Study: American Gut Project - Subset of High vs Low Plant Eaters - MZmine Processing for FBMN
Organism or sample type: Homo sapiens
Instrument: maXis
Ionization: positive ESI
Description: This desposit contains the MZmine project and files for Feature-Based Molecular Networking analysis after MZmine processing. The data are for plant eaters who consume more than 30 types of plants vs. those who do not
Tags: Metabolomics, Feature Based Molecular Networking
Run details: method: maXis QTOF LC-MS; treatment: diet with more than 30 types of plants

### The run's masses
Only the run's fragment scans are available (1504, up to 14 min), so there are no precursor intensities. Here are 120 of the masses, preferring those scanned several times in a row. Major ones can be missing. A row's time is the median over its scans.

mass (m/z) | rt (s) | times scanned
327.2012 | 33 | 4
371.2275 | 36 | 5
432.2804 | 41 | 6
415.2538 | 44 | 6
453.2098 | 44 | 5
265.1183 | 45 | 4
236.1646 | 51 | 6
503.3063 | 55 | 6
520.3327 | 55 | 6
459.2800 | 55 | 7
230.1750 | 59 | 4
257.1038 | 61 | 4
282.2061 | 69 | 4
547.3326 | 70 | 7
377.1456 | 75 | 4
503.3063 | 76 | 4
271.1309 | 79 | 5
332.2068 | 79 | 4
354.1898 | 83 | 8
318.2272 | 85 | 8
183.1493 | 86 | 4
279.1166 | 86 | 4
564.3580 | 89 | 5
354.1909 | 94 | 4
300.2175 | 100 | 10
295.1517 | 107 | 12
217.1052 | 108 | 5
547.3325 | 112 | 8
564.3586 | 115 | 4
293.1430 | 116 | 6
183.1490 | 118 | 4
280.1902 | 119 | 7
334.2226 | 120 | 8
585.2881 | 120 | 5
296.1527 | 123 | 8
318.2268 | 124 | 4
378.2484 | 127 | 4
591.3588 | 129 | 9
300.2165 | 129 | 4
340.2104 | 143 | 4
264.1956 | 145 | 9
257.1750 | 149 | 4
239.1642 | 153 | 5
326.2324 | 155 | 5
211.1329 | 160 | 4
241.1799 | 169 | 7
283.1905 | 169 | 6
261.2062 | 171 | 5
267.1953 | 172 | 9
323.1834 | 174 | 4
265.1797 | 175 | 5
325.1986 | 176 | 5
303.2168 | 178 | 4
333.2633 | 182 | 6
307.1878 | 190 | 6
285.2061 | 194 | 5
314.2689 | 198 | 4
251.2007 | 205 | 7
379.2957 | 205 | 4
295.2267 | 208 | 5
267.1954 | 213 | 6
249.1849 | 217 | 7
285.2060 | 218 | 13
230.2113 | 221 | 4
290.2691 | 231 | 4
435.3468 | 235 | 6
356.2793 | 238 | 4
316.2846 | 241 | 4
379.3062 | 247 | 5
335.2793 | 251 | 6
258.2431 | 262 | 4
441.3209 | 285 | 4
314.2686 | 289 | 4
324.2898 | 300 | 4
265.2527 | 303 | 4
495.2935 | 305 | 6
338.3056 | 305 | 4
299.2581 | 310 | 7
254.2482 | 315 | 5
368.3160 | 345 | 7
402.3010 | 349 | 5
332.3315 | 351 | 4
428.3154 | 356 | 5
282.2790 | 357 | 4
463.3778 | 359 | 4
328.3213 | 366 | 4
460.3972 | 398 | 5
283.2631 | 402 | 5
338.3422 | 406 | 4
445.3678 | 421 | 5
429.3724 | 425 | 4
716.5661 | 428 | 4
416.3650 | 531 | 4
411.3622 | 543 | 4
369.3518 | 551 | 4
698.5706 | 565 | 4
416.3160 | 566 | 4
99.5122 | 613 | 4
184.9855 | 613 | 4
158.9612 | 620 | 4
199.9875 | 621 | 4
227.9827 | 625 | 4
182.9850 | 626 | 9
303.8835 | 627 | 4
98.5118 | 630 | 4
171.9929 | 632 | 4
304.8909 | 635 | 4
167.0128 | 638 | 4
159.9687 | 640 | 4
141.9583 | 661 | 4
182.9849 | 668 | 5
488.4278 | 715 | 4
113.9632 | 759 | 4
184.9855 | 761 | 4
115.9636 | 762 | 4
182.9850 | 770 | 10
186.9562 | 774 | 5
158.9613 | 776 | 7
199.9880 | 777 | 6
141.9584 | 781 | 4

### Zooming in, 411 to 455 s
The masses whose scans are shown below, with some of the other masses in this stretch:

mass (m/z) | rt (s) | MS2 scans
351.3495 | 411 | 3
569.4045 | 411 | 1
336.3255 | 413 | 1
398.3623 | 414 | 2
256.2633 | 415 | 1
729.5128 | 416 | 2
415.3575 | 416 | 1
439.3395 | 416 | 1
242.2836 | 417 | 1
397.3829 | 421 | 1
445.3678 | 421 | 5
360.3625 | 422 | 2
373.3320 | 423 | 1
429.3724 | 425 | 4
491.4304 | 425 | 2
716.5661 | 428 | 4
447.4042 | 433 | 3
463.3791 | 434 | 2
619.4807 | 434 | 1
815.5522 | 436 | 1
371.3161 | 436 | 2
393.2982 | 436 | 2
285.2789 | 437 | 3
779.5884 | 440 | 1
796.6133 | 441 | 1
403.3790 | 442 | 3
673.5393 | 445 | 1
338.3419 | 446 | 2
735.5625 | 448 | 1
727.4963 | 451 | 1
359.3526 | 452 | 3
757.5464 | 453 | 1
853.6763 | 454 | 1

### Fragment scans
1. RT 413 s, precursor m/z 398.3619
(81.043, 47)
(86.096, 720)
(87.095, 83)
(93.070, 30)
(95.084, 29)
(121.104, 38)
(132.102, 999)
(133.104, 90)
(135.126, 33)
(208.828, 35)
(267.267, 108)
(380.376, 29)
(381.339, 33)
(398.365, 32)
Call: Ranked ion formulas (unconfirmed): C24H48NO3+ 0.95. Top candidate: [M+H]+ of C24H47NO3. Under C24H48NO3+: fragments: 267.267 C18H35O+, 132.102 C6H14NO2+, 86.096 C5H12N+. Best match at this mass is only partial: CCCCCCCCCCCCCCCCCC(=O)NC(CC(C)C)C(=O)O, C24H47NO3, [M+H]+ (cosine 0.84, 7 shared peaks).

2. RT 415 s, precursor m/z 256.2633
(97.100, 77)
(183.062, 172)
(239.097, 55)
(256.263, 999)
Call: Ion formula C16H34NO+; adduct and structure open.

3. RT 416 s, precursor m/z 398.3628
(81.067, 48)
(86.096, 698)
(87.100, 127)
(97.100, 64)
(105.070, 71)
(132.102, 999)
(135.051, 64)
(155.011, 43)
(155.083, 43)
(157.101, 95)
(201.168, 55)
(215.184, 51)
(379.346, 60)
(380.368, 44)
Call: Ranked ion formulas (unconfirmed): C24H48NO3+ 0.91. Top candidate: [M+H]+ of C24H47NO3. Under C24H48NO3+: assigned ions: 157.101 C12H13+, 132.102 C6H14NO2+, 105.070 C8H9+, 97.100 C7H13+, 86.096 C5H12N+. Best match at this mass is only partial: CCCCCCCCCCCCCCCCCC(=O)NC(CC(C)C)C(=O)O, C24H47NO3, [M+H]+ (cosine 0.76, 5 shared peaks).

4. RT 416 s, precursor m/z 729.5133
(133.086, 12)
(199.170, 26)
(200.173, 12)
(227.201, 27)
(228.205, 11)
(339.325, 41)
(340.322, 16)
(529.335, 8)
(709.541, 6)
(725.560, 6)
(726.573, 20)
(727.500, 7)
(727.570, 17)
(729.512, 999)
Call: Ion formula probably C38H74NaO11+. This ion alone may not settle the call.

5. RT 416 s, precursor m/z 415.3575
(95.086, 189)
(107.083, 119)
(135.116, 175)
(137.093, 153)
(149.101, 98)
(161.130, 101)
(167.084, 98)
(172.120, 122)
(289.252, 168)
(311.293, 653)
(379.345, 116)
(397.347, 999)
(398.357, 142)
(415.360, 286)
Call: Ion formula C28H47O2+; adduct and structure open.

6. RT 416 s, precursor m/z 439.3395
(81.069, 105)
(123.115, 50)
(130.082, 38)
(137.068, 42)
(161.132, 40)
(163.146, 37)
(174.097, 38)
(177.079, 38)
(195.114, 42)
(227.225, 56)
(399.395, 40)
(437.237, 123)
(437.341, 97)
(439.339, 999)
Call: Ion formula probably C24H48NaO5+. This ion alone may not settle the call.

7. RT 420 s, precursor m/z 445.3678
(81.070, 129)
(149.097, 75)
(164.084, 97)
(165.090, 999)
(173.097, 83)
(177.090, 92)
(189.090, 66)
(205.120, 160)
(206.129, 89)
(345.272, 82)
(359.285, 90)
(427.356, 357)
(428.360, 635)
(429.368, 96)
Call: Ion formula probably C29H49O3+. This scan alone may not settle the call. Confidence 0.89.
Peak assignments:
- 81.070 C6H9+
- 165.090 C10H13O2+
- 177.090 C11H13O2+
- 189.090 C12H13O2+
- 427.356 C29H47O2+ (loss of H2O)

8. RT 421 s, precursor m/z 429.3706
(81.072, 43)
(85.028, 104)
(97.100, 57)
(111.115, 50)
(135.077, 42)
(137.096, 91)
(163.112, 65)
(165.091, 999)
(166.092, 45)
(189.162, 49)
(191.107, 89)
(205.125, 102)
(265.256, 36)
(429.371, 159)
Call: Ion formula probably C29H49O2+. Confidence 0.53.
Peak assignments:
- 85.028 C4H5O2+
- 97.100 C7H13+
- 137.096 C9H13O+
- 163.112 C11H15O+
- 165.091 C10H13O2+
- 191.107 C12H15O2+
- 429.371 C29H49O2+ (precursor)

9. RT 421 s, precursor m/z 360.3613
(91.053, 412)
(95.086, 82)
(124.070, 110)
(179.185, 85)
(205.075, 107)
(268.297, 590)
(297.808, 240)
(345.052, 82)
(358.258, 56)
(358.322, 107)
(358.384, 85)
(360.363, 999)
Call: Ion formula probably C25H46N+.

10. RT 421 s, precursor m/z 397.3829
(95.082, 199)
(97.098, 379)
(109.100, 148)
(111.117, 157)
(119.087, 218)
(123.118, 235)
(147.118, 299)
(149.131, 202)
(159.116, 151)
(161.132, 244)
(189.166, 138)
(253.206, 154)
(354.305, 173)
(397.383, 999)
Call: Ion formula probably C29H49+.

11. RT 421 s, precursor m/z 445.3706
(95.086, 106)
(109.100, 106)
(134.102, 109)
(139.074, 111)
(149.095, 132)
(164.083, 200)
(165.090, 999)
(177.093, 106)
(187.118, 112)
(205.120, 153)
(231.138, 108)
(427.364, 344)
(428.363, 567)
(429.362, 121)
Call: Formula: undetermined. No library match.

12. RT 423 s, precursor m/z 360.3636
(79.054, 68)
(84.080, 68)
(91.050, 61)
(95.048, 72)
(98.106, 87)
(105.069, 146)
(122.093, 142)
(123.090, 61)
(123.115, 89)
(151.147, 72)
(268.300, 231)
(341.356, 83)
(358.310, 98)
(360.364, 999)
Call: Fragments with one fitting formula: 151.147 C11H19+, 84.080 C5H10N+, 79.054 C6H7+. Commonly read as 84.080 (lysine or pipecolate immonium), though other structures fit. Formula: undetermined. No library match.

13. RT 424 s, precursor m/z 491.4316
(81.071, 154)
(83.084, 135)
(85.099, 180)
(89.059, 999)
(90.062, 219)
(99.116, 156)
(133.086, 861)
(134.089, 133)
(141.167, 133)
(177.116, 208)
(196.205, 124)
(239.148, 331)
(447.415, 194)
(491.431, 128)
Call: Ion formula probably C28H59O6+. This scan alone may not settle the call. Confidence 0.73.
Chance of each structure for C28H58O6 [M+H]+:
- 2-[2-[2-[2-(2-octadecoxyethoxy)ethoxy]ethoxy]ethoxy]ethanol, CCCCCCCCCCCCCCCCCCOCCOCCOCCOCCOCCO: 24%
- CCCCCCCCCC(CCCCCCC)COCCOCCOCCOCCOCCO: 4%
- something else: 72%
Peak assignments:
- 81.071 C6H9+
- 99.116 C7H15+
- 239.148 C10H23O6+
- 491.431 C28H59O6+ (precursor)

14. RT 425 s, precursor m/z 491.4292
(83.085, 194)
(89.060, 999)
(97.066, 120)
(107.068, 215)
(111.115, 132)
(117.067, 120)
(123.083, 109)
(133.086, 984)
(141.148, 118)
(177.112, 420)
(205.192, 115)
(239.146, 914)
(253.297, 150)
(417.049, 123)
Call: Ion C28H59O6+, likely [M+H]+ of C28H58O6; structure open.

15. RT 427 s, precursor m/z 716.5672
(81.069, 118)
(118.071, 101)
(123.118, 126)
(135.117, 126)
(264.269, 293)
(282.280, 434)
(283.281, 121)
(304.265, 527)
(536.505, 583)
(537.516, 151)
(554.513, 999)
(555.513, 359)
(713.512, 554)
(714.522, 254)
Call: Probably HexCer 34:1;O3, C40H77NO9, as [M+H]+. Confidence 0.82.
Peak assignments:
- 81.069 C6H9+
- 135.117 C10H15+
- 264.269 C18H34N+
- 282.280 C18H36NO+
- 536.505 C34H66NO3+
- 554.513 C34H68NO4+
- 555.513 C38H67O2+

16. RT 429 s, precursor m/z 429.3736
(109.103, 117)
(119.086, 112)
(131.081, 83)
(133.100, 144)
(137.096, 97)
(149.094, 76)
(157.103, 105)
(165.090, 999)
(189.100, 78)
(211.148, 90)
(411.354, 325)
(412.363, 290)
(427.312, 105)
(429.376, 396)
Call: Ion formula probably C29H49O2+. Confidence 0.57.
Peak assignments:
- 119.086 C9H11+
- 133.100 C10H13+
- 137.096 C9H13O+
- 165.090 C10H13O2+
- 211.148 C16H19+
- 429.376 C29H49O2+ (precursor)

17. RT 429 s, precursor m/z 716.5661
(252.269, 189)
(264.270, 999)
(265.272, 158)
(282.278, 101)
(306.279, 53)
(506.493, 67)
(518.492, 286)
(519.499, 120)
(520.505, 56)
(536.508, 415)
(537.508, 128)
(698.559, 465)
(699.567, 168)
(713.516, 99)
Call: Ion formula C40H78NO9+; adduct and structure open. This scan alone may not settle the call.

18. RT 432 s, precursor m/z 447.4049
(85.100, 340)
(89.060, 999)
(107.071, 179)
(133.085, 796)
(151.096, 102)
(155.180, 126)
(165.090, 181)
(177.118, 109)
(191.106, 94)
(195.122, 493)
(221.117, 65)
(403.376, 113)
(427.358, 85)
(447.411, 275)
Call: Ion C26H55O5+, likely [M+H]+ of C26H54O5; structure open. Confidence 0.89.
Chance of each structure for C26H54O5 [M+H]+:
- 2-[2-[2-(2-octadecoxyethoxy)ethoxy]ethoxy]ethanol, CCCCCCCCCCCCCCCCCCOCCOCCOCCOCCO: 49%
- something else: 51%
Peak assignments:
- 85.100 C6H13+
- 151.096 C6H15O4+
- 195.122 C8H19O5+
- 403.376 C24H51O4+ (loss of C2H4O)

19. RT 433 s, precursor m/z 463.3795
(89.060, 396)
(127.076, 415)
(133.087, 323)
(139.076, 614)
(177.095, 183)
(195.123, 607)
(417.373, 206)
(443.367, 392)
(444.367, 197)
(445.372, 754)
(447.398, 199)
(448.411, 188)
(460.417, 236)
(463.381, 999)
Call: Mass differences fit CH2O2 to 417.373. Fragments with one fitting formula: 139.076 C8H11O2+, 127.076 C7H11O2+, 89.060 C4H9O2+. Commonly read as 89.060 (polyethylene glycol unit), though other structures fit. Formula: undetermined. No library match.

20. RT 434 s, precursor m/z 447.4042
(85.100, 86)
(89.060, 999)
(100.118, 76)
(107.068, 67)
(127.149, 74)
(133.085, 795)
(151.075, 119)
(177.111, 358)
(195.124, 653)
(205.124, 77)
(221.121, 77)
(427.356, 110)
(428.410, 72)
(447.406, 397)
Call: Ion formula probably C26H55O5+. Confidence 0.59.
Chance of each structure for C26H54O5 [M+H]+:
- 2-[2-[2-(2-octadecoxyethoxy)ethoxy]ethoxy]ethanol, CCCCCCCCCCCCCCCCCCOCCOCCOCCOCCO: 31%
- something else: 69%

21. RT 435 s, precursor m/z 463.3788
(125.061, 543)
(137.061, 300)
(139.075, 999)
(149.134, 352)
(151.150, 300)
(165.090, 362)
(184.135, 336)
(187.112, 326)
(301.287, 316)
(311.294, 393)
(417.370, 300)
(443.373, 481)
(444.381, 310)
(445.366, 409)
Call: Mass differences fit H2O to 445.366, HF to 443.373. Formula: undetermined. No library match.

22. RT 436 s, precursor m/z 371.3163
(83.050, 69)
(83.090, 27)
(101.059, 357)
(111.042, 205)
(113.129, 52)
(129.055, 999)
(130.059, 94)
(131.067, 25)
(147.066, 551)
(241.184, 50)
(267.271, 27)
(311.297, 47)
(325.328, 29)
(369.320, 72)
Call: [M+H]+ of C22H42O4, probably Di(2-ethylhexyl) adipate, CCCCC(CC)COC(=O)CCCCC(=O)OCC(CC)CCCC. Confidence 0.80. Likely class: Fatty Acyls. This scan alone may not settle the call.
Chance of each structure for C22H42O4 [M+H]+:
- Di(2-ethylhexyl) adipate, CCCCC(CC)COC(=O)CCCCC(=O)OCC(CC)CCCC: 80%
- something else: 20%
Peak assignments:
- 101.059 C5H9O2+
- 129.055 C6H9O3+

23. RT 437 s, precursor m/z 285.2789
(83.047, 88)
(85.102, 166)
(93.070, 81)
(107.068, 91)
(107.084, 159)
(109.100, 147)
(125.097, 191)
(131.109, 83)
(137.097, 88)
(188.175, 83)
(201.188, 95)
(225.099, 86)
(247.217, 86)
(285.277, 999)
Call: Ion C18H37O2+, likely [M+H]+ of C18H36O2; structure open.

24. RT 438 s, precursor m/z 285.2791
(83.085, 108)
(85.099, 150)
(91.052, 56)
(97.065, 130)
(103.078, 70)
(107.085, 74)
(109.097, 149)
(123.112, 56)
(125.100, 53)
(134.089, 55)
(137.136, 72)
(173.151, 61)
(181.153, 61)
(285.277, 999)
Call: Ion formula C18H37O2+; adduct and structure open.

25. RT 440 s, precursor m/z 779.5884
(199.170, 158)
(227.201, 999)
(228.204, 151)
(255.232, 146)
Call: Ion formula probably C42H83O12+. This ion alone may not settle the call. Confidence 0.89.
Peak assignments:
- 227.201 C14H27O2+
- 255.232 C16H31O2+

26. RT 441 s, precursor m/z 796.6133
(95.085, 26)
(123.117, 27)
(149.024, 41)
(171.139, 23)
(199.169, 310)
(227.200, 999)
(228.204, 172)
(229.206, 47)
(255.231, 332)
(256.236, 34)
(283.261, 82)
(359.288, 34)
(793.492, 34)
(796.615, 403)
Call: Ion C42H86NO12+, likely [M+NH4]+ of C42H82O12; structure open. Confidence 0.88.
Chance of each structure for C42H82O12 [M+NH4]+:
- CCCCCCCCCCCC(=O)OCCOCCOCCOCCOCCOCCOCCOCCOCCOC(=O)CCCCCCCCCCC: 51%
- CCCCCCCCCCCCCC(=O)OCCOCCOCCOCCOCCOCCOCCOCCOCCOC(=O)CCCCCCCCC (in silico): 3%
- something else: 46%
Peak assignments:
- 149.024 C8H5O3+
- 199.169 C12H23O2+
- 227.200 C14H27O2+
- 255.231 C16H31O2+
- 283.261 C18H35O2+
- 796.615 C42H86NO12+ (precursor)

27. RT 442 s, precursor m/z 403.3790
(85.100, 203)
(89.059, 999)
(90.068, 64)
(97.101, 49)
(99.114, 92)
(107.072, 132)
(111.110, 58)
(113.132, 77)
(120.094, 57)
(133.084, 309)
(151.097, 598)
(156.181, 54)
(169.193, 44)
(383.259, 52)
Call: Ion C24H51O4+, likely [M+H]+ of C24H50O4; structure open. This scan alone may not settle the call. Confidence 0.85.
Chance of each structure for C24H50O4 [M+H]+:
- 2-[2-(2-octadecoxyethoxy)ethoxy]ethanol, CCCCCCCCCCCCCCCCCCOCCOCCOCCO: 34%
- something else: 66%
Peak assignments:
- 85.100 C6H13+
- 97.101 C7H13+
- 113.132 C8H17+
- 151.097 C6H15O4+

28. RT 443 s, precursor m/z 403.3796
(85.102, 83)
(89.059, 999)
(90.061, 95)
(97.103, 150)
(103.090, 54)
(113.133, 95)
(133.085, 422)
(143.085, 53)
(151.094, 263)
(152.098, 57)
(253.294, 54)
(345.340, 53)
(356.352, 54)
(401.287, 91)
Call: Ion C24H51O4+, likely [M+H]+ of C24H50O4; structure open. This scan alone may not settle the call. Confidence 0.83.
Chance of each structure for C24H50O4 [M+H]+:
- 2-[2-(2-octadecoxyethoxy)ethoxy]ethanol, CCCCCCCCCCCCCCCCCCOCCOCCOCCO: 31%
- something else: 69%
Peak assignments:
- 113.133 C8H17+

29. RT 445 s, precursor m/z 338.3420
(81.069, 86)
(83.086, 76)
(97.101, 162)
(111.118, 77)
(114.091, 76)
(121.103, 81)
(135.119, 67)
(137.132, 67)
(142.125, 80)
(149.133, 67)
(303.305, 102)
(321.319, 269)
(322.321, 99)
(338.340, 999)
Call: Ion formula C22H44NO+; adduct and structure open.

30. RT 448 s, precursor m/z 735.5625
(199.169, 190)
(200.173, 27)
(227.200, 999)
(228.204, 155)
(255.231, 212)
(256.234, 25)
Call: [M+H]+ of C40H78O11; a weak lead is CCCCCCCCCCCCCCCC(=O)OCCOCCOCCOCCOCCOCCOCCOCCOC(=O)CCCCCCC or something close to it. This scan alone may not settle the call. Confidence 0.54.
Peak assignments:
- 199.169 C12H23O2+
- 227.200 C14H27O2+
- 255.231 C16H31O2+

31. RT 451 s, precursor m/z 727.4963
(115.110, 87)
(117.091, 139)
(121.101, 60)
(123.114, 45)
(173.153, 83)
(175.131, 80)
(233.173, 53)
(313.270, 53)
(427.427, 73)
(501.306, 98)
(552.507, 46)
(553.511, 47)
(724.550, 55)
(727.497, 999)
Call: Fragments with one fitting formula: 121.101 C9H13+, 117.091 C6H13O2+. Formula: undetermined. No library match.

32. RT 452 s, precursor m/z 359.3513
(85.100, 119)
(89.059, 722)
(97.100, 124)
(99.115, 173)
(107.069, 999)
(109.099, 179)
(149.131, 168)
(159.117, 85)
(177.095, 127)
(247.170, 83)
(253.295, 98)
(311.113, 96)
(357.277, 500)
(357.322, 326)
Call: Ion C22H47O3+, likely [M+H]+ of C22H46O3; structure open. This scan alone may not settle the call. Confidence 0.91.
Chance of each structure for C22H46O3 [M+H]+:
- 2-(2-octadecoxyethoxy)ethanol, CCCCCCCCCCCCCCCCCCOCCOCCO: 44%
- 2-[2-(16-methylheptadecoxy)ethoxy]ethanol, CC(C)CCCCCCCCCCCCCCCOCCOCCO: 5%
- something else: 51%
Peak assignments:
- 97.100 C7H13+
- 107.069 C4H11O3+

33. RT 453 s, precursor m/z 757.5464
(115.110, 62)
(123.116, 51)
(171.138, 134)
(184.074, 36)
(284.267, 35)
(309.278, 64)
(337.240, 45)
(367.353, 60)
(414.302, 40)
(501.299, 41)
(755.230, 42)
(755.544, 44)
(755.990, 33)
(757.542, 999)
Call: Appears at about the same time as scan 30, and together they fit one molecule, C40H78O11, as [M+H]+ there and [M+Na]+ here. Going by this scan only: Fragments with one fitting formula: 171.138 C10H19O2+, 123.116 C9H15+. Formula: undetermined. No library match.

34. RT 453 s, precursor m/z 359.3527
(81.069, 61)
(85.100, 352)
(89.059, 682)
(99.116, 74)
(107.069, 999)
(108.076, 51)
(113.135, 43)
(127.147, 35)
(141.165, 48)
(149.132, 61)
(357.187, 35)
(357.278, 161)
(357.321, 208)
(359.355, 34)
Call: Ion C22H47O3+, likely [M+H]+ of C22H46O3; structure open. This scan alone may not settle the call. Confidence 0.88.
Chance of each structure for C22H46O3 [M+H]+:
- 2-(2-octadecoxyethoxy)ethanol, CCCCCCCCCCCCCCCCCCOCCOCCO: 39%
- 2-[2-(16-methylheptadecoxy)ethoxy]ethanol, CC(C)CCCCCCCCCCCCCCCOCCOCCO: 4%
- something else: 57%
Peak assignments:
- 81.069 C6H9+
- 85.100 C6H13+
- 99.116 C7H15+
- 107.069 C4H11O3+
- 149.132 C11H17+
- 359.355 C22H47O3+ (precursor)

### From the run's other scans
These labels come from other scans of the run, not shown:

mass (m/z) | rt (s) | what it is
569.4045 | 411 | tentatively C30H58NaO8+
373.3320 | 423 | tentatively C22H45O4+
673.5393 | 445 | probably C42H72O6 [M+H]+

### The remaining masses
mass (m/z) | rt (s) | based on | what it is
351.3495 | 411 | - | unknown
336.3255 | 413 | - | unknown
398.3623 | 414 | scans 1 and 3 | unknown
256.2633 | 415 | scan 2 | probably C16H34NO+
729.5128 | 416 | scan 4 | tentatively C38H74NaO11+
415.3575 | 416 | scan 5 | probably C28H47O2+
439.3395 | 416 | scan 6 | tentatively C24H48NaO5+
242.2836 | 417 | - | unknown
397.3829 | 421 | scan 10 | tentatively C29H49+
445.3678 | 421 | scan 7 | tentatively C29H49O3+
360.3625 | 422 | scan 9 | tentatively C25H46N+
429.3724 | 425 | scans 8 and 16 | tentatively C29H49O2+
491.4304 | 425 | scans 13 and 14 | probably C28H58O6 [M+H]+
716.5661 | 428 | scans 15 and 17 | likely HexCer 34:1;O3, C40H77NO9 [M+H]+
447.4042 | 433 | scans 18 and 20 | probably C26H54O5 [M+H]+
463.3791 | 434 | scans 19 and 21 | unknown
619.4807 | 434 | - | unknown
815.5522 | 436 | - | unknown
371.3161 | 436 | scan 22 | likely Di(2-ethylhexyl) adipate, C22H42O4 [M+H]+, usually a lab contaminant
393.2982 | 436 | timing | probably [M+Na]+ of the molecule that gives 371.3161 (likely Di(2-ethylhexyl) adipate), usually a lab contaminant
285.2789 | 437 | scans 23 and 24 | probably C18H36O2 [M+H]+
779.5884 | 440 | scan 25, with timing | probably [M+H]+ of the molecule that gives 796.6133 (C42H82O12)
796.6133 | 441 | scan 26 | probably C42H82O12 [M+NH4]+
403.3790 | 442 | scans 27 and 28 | probably C24H50O4 [M+H]+
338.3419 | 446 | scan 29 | probably C22H44NO+
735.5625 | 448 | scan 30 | tentatively CCCCCCCCCCCCCCCC(=O)OCCOCCOCCOCCOCCOCCOCCOCCOC(=O)CCCCCCC or an isomer, C40H78O11 [M+H]+, usually a lab contaminant
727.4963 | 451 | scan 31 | unknown
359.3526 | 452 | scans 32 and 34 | probably C22H46O3 [M+H]+
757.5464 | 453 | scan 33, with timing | probably [M+Na]+ of the molecule that gives 735.5625 (C40H78O11), usually a lab contaminant
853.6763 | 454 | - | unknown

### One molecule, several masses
- At 436 s, 2 masses probably come from one molecule, likely Di(2-ethylhexyl) adipate (C22H42O4), usually a lab contaminant: 371.3161 [M+H]+ and 393.2982 [M+Na]+.
- At 441 s, 2 masses probably come from one molecule, C42H82O12: 796.6133 [M+NH4]+ and 779.5884 [M+H]+.
- At 448 s, 2 masses probably come from one molecule, tentatively CCCCCCCCCCCCCCCC(=O)OCCOCCOCCOCCOCCOCCOCCOCCOC(=O)CCCCCCC or an isomer (C40H78O11), usually a lab contaminant: 735.5625 [M+H]+ and 757.5464 [M+Na]+.